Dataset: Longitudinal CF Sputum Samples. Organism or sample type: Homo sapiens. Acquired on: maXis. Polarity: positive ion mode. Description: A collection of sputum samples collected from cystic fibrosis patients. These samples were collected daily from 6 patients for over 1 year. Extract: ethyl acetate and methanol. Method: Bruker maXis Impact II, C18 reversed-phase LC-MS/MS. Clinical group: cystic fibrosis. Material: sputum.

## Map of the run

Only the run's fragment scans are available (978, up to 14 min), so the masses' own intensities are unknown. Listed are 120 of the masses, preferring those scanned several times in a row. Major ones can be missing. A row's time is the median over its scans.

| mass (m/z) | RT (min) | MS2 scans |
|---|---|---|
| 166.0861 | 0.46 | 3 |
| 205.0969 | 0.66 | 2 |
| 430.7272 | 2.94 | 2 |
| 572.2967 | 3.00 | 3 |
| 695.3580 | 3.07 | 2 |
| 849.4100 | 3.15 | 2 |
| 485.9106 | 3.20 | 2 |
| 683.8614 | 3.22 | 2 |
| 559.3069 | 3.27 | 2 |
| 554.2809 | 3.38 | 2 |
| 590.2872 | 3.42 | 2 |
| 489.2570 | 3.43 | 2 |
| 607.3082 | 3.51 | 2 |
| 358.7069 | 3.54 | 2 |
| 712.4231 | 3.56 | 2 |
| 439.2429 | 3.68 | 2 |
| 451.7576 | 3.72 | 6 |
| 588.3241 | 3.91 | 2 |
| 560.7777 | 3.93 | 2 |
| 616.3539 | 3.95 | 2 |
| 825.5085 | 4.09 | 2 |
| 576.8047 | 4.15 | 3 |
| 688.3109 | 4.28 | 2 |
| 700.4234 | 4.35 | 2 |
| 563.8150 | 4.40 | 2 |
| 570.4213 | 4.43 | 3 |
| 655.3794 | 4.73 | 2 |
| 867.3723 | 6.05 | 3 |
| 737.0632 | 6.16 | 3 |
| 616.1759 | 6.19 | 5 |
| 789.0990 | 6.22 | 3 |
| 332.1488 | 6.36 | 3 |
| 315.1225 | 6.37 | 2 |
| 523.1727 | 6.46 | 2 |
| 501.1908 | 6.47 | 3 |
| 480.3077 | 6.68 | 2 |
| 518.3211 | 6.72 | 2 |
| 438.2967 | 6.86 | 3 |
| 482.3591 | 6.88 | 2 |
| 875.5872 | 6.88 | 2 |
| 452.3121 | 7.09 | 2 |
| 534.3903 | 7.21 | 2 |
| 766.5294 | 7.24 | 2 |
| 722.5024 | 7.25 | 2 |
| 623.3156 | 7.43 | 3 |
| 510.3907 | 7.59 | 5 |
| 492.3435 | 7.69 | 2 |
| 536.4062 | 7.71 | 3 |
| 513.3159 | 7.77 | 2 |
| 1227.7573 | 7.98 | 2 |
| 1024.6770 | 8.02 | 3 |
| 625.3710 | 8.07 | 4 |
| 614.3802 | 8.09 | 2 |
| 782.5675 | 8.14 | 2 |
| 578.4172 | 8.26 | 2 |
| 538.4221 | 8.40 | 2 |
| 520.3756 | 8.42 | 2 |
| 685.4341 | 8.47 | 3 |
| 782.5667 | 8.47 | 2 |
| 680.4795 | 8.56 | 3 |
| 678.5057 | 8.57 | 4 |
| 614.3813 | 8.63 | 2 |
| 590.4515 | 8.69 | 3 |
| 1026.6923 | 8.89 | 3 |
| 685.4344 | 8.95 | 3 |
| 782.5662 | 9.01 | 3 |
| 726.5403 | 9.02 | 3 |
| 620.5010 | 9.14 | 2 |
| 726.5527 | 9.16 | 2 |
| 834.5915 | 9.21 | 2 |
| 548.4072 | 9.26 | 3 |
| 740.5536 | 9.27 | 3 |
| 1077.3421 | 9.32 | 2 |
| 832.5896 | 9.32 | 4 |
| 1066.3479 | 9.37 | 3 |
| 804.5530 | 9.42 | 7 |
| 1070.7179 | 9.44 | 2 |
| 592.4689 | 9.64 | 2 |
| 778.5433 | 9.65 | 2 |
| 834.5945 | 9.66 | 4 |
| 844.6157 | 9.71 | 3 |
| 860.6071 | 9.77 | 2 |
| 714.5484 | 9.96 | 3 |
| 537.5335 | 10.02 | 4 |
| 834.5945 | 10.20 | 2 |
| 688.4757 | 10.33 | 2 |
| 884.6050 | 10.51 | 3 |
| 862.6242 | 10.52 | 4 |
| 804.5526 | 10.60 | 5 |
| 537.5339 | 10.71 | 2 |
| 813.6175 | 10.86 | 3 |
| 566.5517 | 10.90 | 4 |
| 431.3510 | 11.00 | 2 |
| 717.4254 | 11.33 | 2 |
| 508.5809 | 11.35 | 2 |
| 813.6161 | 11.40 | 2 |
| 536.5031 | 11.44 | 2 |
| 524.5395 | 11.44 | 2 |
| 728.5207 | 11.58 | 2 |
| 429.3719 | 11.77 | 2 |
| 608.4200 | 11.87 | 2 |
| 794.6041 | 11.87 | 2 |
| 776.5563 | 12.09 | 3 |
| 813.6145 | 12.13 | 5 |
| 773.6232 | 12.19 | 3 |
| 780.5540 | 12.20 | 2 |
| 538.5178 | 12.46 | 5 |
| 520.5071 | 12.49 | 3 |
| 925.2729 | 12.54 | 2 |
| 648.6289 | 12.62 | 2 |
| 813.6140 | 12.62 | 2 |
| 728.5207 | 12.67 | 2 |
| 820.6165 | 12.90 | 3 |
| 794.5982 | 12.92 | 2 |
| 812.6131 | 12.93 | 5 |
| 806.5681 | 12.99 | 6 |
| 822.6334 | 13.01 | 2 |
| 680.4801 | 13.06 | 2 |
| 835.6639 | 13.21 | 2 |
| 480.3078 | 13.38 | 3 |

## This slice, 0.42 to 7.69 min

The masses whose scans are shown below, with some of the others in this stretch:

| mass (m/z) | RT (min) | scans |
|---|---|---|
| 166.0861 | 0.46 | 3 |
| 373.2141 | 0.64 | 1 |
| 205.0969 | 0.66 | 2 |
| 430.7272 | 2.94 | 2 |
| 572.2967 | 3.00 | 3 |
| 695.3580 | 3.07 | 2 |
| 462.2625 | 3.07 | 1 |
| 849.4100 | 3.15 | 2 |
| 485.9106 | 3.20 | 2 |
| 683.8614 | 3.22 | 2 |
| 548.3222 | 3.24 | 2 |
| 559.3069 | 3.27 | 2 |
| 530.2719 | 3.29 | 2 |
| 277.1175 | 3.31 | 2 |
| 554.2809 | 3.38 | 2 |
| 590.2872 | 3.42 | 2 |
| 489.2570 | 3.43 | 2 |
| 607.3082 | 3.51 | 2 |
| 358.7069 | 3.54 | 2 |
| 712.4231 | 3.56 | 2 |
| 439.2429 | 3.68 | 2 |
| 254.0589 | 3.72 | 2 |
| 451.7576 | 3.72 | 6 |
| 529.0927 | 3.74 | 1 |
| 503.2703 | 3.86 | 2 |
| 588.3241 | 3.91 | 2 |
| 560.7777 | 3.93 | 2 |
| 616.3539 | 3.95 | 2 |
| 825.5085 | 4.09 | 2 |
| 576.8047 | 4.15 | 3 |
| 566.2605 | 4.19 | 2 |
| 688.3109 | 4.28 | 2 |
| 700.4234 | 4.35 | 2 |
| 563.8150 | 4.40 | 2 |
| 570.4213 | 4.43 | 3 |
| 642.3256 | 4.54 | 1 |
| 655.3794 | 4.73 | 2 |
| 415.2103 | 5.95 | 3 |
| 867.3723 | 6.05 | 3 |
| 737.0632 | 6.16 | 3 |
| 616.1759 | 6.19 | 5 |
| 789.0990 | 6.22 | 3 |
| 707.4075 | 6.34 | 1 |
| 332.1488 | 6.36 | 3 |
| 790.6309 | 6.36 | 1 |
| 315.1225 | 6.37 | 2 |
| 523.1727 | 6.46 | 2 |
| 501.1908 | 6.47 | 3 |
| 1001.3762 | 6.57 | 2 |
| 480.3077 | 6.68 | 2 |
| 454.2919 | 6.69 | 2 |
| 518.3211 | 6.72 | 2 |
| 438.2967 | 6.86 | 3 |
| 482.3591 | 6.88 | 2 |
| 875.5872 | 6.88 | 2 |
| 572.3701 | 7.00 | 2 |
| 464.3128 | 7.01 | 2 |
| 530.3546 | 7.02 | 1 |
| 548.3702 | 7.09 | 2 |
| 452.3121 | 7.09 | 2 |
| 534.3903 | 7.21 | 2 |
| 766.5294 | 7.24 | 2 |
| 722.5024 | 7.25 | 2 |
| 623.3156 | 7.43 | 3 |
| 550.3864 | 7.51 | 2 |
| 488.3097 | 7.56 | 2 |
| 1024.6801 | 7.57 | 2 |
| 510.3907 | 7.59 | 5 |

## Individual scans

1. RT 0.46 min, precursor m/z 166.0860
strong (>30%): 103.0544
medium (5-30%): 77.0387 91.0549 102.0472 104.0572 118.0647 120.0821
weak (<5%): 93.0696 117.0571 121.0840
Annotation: Ion formula C9H12NO2+; adduct and structure open.
Fragment ions: 118.0647 = C8H8N+; 103.0544 = C8H7+; 93.0696 = C7H9+; 91.0549 = C7H7+; 77.0387 = C6H5+

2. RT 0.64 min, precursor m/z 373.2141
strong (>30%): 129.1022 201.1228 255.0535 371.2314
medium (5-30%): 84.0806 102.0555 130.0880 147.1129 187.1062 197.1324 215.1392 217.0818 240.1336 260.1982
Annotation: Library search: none. No confident formula. Small ions: 147.1129 C6H15N2O2+, 129.1022 C6H13N2O+, 102.0555 C4H8NO2+, 84.0806 C5H10N+. Possible markers: 84.0806 (lysine or pipecolate immonium).

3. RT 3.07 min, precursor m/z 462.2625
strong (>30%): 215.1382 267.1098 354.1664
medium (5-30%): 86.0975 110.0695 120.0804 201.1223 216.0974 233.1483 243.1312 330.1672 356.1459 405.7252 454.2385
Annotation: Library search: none. No confident formula. Small ions: 120.0804 C8H10N+. Possible markers: 120.0804 (phenylalanine immonium).

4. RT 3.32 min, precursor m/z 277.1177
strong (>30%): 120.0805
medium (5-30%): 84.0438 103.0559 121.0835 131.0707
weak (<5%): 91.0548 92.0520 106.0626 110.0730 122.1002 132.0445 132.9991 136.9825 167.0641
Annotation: C14H17N2O4+; most likely C14H16N2O4 as [M+H]+. No structure assigned. Likely class: Carboxylic acids and derivatives.
Fragment ions: 131.0707 = C6H11O3+; 120.0805 = C8H10N+; 84.0438 = C4H6NO+

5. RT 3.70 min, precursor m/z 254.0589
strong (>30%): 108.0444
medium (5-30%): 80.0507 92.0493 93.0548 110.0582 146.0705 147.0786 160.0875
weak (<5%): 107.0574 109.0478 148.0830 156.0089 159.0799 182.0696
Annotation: C10H12N3O3S+; most likely C10H11N3O3S as [M+H]+. No structure assigned.
Fragment ions: 160.0875 = C9H10N3+; 146.0705 = C8H8N3+; 108.0444 = C6H6NO+; 92.0493 = C6H6N+

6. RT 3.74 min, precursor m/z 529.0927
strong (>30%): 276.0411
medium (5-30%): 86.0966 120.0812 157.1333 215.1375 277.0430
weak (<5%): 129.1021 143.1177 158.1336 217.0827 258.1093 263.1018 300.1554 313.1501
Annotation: Elutes with scan 5, and together they fit one molecule, C10H11N3O3S, as [M+H]+ there and [2M+Na]+ here. That would make the ion C20H22N6NaO6S2+.
Fragment ions: 157.1333 = C8H17N2O+; 120.0812 = C8H10N+; 86.0966 = C5H12N+

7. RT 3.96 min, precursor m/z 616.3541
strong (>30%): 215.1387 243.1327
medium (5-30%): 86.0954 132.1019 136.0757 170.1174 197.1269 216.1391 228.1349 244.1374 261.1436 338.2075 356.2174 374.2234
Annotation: C28H50N5O10+; most likely C28H49N5O10 as [M+H]+. No structure assigned.
Fragment ions: 374.2234 = C12H32N5O8+; 356.2174 = C17H30N3O5+; 338.2075 = C17H28N3O4+; 261.1436 = C11H21N2O5+; 243.1327 = C11H19N2O4+; 215.1387 = C10H19N2O3+; 197.1269 = C8H15N5O+•; 170.1174 = C9H16NO2+; 136.0757 = C8H10NO+; 132.1019 = C6H14NO2+; 86.0954 = C5H12N+

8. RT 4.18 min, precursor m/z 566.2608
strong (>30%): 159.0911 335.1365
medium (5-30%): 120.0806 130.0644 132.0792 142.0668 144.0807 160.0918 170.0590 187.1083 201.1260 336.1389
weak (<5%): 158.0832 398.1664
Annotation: C29H36N5O7+; most likely C29H35N5O7 as [M+H]+. No structure assigned.
Ranked candidates for C29H35N5O7 [M+H]+: CC(C)C(NC(=O)C(N)CC(=O)O)C(=O)NC(Cc1c[nH]c2ccccc12)C(=O)NC(Cc1ccccc1)C(=O)O (in silico), p=13%; CC(C)C(N)C(=O)NC(CC(=O)O)C(=O)NC(Cc1c[nH]c2ccccc12)C(=O)NC(Cc1ccccc1)C(=O)O (in silico), p=5%; none of these, p=82%
Fragment ions: 398.1664 = C16H24N5O7+; 187.1083 = C8H15N2O3+; 170.0590 = C11H8NO+; 159.0911 = C10H11N2+; 144.0807 = C10H10N+; 130.0644 = C9H8N+; 120.0806 = C8H10N+

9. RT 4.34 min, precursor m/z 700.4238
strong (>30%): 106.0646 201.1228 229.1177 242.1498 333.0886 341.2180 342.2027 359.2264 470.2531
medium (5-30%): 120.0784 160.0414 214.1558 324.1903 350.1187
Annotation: Ion formula C32H58N7O10+; adduct and structure open. Likely class: Carboxylic acids and derivatives.
Fragment ions: 359.2264 = C14H29N7O4+•; 341.2180 = C16H29N4O4+; 324.1903 = C16H26N3O4+; 242.1498 = C11H20N3O3+; 229.1177 = C10H17N2O4+; 201.1228 = C9H17N2O3+; 106.0646 = C7H8N+

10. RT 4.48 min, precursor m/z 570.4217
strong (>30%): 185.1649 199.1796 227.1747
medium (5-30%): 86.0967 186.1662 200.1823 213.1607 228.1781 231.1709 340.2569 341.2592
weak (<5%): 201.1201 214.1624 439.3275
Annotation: C29H56N5O6+; most likely C29H55N5O6 as [M+H]+. No structure assigned.
Fragment ions: 231.1709 = C11H23N2O3+; 227.1747 = C12H23N2O2+; 199.1796 = C11H23N2O+; 185.1649 = C10H21N2O+; 86.0967 = C5H12N+

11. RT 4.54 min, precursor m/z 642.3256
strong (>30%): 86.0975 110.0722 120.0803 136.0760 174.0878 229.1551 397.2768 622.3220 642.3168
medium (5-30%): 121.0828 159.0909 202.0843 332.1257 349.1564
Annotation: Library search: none. No confident formula. Small ions: 159.0909 C10H11N2+, 136.0760 C8H10NO+, 120.0803 C8H10N+. Possible markers: 159.0909 (tryptophan immonium), 136.0760 (tyrosine immonium), 120.0803 (phenylalanine immonium).

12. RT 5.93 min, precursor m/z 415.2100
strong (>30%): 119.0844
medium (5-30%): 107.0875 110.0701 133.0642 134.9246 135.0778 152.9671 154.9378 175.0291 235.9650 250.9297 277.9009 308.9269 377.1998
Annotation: Ion formula C24H31O6+; adduct and structure open.
Fragment ions: 133.0642 = C9H9O+; 119.0844 = C9H11+

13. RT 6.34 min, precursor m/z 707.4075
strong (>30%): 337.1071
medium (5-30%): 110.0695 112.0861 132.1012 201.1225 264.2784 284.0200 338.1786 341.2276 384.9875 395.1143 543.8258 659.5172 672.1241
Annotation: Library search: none. No confident formula. Small ions: 112.0861 C5H10N3+.

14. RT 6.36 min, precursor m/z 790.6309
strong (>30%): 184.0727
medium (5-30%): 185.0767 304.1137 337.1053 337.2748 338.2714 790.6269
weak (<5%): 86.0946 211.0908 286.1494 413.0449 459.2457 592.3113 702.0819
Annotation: phosphatidylcholine; PC 36:0; C44H88NO8P; [M+H]+.
Fragment ions: 790.6269 = precursor; 304.1137 = C9H23NO8P+

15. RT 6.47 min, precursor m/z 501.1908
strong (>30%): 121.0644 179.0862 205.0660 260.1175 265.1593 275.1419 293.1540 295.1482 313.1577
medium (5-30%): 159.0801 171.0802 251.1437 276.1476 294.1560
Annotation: [M+H]+ of Fluticasone propionate (C25H31F3O5S); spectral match. CCC(=O)OC1(C(=O)SCF)C(C)CC2C3CC(F)C4=CC(=O)C=CC4(C)C3(F)C(O)CC21C.
Fragment ions: 313.1577 = C23H21O+; 275.1419 = C20H19O+; 171.0802 = C12H11O+; 159.0801 = C11H11O+; 121.0644 = C8H9O+

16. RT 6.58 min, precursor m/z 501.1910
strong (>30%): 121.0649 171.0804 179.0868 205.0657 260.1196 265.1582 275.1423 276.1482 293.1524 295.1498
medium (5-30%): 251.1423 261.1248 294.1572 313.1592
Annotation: Fluticasone propionate, C25H31F3O5S, [M+H]+, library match (level 2). SMILES CCC(=O)OC1(C(=O)SCF)C(C)CC2C3CC(F)C4=CC(=O)C=CC4(C)C3(F)C(O)CC21C.
Fragment ions: 293.1524 = C20H21O2+; 275.1423 = C20H19O+; 251.1423 = C18H19O+

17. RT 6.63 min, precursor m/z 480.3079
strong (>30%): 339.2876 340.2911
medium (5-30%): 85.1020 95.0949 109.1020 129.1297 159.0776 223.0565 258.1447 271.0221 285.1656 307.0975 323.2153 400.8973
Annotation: Ion formula C23H47NO7P+; adduct and structure open.
Fragment ions: 339.2876 = C21H39O3+; 258.1447 = C9H25NO5P+; 85.1020 = C6H13+

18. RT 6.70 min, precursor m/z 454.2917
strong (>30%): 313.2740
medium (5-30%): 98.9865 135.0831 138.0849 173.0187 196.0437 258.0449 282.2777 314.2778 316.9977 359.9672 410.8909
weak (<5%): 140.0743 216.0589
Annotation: Lipid: LPE 16:0 (C21H44NO7P, [M+H]+).
Fragment ions: 313.2740 = C19H37O3+; 282.2777 = C18H36NO+

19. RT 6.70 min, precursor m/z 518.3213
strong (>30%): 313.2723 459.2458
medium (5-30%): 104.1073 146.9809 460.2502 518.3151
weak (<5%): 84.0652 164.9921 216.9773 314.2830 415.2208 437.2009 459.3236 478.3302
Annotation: Level 3: C24H50NO7P | [M+Na]+ | LPC 16:0 or isomer. Branching and the place of the chain on the backbone are not determined.
Fragment ions: 518.3151 = precursor; 459.2458 = C21H41NaO7P+; 415.2208 = C19H37NaO6P+; 313.2723 = C19H37O3+; 146.9809 = C2H5NaO4P+; 104.1073 = C5H14NO+

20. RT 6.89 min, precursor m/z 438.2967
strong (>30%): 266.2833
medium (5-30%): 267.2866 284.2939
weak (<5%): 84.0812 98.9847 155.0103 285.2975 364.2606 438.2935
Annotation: [M+H]+ of LPE O-16:1, C21H44NO6P; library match, given at the level the spectrum supports.
Fragment ions: 438.2935 = precursor; 364.2606 = C18H39NO4P+; 284.2939 = C18H38NO+; 266.2833 = C18H36N+; 155.0103 = C3H8O5P+; 98.9847 = H4O4P+; 84.0812 = C5H10N+

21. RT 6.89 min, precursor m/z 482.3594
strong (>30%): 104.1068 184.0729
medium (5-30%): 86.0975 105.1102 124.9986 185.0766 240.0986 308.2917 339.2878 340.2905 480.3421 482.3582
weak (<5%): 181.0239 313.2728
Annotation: Level 3: C24H52NO6P | [M+H]+ | LPC O-16:0 or isomer. Branching and the place of the chain on the backbone are not determined.
Fragment ions: 482.3582 = precursor; 104.1068 = C5H14NO+

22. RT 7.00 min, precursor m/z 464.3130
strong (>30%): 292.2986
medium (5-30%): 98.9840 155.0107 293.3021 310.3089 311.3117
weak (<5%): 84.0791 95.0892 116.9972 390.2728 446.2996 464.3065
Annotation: C23H47NO6P+; most likely C23H46NO6P as [M+H]+. No structure assigned.
Ranked candidates for C23H46NO6P [M+H]+: CCCCCC=CCC=CCCCCCCCCNCCOP(=O)(O)OCC(O)CO (in silico), p=14%; none of these, p=86%
Fragment ions: 310.3089 = C20H40NO+; 292.2986 = C20H38N+; 155.0107 = C3H8O5P+; 98.9840 = H4O4P+

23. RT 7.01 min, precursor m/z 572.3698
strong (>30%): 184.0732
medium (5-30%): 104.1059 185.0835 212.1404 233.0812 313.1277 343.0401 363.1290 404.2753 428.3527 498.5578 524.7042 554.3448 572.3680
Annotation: lysophosphatidylcholine; LPC 22:4; C30H54NO7P; [M+H]+. Double-bond position and branching are not determined.
Fragment ions: 572.3680 = precursor; 428.3527 = C28H46NO2+; 233.0812 = C13H13O4+; 212.1404 = C8H23NO3P+; 104.1059 = C5H14NO+

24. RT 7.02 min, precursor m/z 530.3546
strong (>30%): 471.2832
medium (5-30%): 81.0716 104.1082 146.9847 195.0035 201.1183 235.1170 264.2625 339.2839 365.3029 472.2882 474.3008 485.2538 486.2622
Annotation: Ion formula probably C26H54NNaO6P+. A better scan would help confirm this.
Fragment ions: 471.2832 = C23H45NaO6P+; 146.9847 = C4H4O4P+

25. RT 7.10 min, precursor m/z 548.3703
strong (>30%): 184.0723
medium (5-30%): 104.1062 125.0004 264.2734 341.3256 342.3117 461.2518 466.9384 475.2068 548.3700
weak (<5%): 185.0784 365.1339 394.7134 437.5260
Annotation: Fragments are those of a lysophosphatidylcholine. Mass fits LPC 20:2, C28H54NO7P, as [M+H]+. Double-bond position and branching are not determined.
Fragment ions: 548.3700 = precursor; 125.0004 = C2H6O4P+; 104.1062 = C5H14NO+

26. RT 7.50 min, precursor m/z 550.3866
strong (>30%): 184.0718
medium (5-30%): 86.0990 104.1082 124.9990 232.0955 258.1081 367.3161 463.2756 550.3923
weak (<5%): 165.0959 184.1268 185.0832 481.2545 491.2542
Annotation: LPC 20:1, C28H56NO7P, [M+H]+; lysophosphatidylcholine by its class-specific fragments.
Fragment ions: 232.0955 = C13H14NO3+; 124.9990 = C2H6O4P+

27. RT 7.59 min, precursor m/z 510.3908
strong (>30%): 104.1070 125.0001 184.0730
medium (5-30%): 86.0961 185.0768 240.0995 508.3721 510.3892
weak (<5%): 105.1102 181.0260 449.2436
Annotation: Lipid LPC O-18:0 (C26H56NO6P, [M+H]+), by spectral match.
Fragment ions: 510.3892 = precursor; 240.0995 = C8H19NO5P+; 181.0260 = C5H10O5P+; 125.0001 = C2H6O4P+; 104.1070 = C5H14NO+

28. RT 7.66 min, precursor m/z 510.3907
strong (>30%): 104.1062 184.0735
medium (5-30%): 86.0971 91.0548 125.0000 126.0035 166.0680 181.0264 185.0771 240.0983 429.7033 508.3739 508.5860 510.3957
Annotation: C26H57NO6P+; most likely C26H56NO6P as [M+H]+. No structure assigned.
Fragment ions: 510.3957 = precursor; 240.0983 = C8H19NO5P+; 181.0264 = C5H10O5P+; 125.0000 = C2H6O4P+; 104.1062 = C5H14NO+; 91.0548 = C7H7+; 86.0971 = C5H12N+

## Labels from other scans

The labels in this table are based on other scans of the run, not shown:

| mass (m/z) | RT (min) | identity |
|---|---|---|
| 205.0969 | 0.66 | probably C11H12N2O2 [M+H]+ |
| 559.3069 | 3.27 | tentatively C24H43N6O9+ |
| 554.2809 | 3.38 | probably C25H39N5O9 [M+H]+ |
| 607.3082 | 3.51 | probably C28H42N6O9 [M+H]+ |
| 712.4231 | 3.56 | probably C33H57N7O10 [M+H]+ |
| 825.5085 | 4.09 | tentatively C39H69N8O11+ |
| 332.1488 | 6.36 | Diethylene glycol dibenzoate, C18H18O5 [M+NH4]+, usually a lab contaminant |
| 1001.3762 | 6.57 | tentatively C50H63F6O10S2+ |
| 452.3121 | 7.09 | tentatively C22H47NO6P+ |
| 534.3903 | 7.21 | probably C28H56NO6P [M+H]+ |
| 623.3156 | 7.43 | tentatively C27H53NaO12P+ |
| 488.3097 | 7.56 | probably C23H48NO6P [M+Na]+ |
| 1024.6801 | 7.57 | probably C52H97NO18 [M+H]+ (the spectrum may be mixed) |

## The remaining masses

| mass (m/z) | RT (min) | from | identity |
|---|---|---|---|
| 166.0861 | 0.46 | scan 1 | C9H12NO2+ |
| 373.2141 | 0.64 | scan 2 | not assigned |
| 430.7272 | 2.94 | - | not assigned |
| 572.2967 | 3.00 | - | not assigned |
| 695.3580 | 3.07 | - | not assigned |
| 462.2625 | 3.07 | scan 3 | not assigned |
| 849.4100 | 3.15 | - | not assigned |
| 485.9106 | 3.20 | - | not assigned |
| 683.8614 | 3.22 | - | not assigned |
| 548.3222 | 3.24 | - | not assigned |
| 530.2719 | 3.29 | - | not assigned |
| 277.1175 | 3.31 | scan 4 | probably C14H16N2O4 [M+H]+ |
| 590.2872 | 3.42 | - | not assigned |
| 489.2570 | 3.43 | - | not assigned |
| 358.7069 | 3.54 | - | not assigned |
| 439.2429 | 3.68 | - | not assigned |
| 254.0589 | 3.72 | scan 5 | probably C10H11N3O3S [M+H]+ |
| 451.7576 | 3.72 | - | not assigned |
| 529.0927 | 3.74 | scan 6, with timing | probably [2M+Na]+ of the molecule that gives 254.0589 (C10H11N3O3S) |
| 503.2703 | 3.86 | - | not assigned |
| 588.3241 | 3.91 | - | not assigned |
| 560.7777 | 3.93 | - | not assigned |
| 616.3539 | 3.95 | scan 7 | probably C28H49N5O10 [M+H]+ |
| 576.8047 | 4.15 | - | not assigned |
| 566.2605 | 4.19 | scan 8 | probably C29H35N5O7 [M+H]+ |
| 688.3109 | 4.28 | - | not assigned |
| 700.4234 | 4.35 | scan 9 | C32H58N7O10+ |
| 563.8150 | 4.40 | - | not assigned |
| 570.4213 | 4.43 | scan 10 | probably C29H55N5O6 [M+H]+ |
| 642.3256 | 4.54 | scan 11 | not assigned |
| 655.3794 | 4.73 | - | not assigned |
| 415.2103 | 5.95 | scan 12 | C24H31O6+ |
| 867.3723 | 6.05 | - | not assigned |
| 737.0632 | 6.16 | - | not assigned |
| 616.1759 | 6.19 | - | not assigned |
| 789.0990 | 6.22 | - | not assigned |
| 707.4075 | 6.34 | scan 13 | not assigned |
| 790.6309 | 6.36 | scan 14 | PC 36:0, C44H88NO8P [M+H]+ |
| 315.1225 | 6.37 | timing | probably [M+H]+ of the molecule that gives 332.1488 (Diethylene glycol dibenzoate), usually a lab contaminant |
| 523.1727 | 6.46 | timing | probably [M+Na]+ of the molecule that gives 501.1908 (putatively Fluticasone propionate) |
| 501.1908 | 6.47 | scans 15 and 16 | putatively Fluticasone propionate, C25H31F3O5S [M+H]+ |
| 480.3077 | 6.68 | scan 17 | C23H47NO7P+ |
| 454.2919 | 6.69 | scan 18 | LPE 16:0, C21H44NO7P [M+H]+ |
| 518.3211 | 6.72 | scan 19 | tentatively LPC 16:0 or an isomer, C24H50NO7P [M+Na]+ |
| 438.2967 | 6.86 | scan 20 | putatively LPE O-16:1, C21H44NO6P [M+H]+ |
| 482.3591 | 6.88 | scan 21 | tentatively LPC O-16:0 or an isomer, C24H52NO6P [M+H]+ |
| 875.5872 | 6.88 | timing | probably [2M+H]+ of the molecule that gives 438.2967 (putatively LPE O-16:1) |
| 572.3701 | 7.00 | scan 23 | LPC 22:4, C30H54NO7P [M+H]+ |
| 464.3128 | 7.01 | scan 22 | probably C23H46NO6P [M+H]+ |
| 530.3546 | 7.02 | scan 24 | tentatively C26H54NNaO6P+ |
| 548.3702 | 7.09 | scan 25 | LPC 20:2, C28H54NO7P [M+H]+ |
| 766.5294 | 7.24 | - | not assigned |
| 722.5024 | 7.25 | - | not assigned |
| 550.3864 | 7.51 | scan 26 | LPC 20:1, C28H56NO7P [M+H]+ |
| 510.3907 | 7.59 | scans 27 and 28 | putatively LPC O-18:0, C26H56NO6P [M+H]+ |

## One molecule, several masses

- At 3.72 min, 2 masses probably come from one molecule, C10H11N3O3S: 254.0589 [M+H]+ and 529.0927 [2M+Na]+.
- At 6.36 min, 2 masses probably come from one molecule, Diethylene glycol dibenzoate (C18H18O5), usually a lab contaminant: 332.1488 [M+NH4]+ and 315.1225 [M+H]+.
- At 6.47 min, 2 masses probably come from one molecule, putatively Fluticasone propionate (C25H31F3O5S): 501.1908 [M+H]+ and 523.1727 [M+Na]+.
- At 6.86 min, 2 masses probably come from one molecule, putatively LPE O-16:1 (C21H44NO6P): 438.2967 [M+H]+ and 875.5872 [2M+H]+.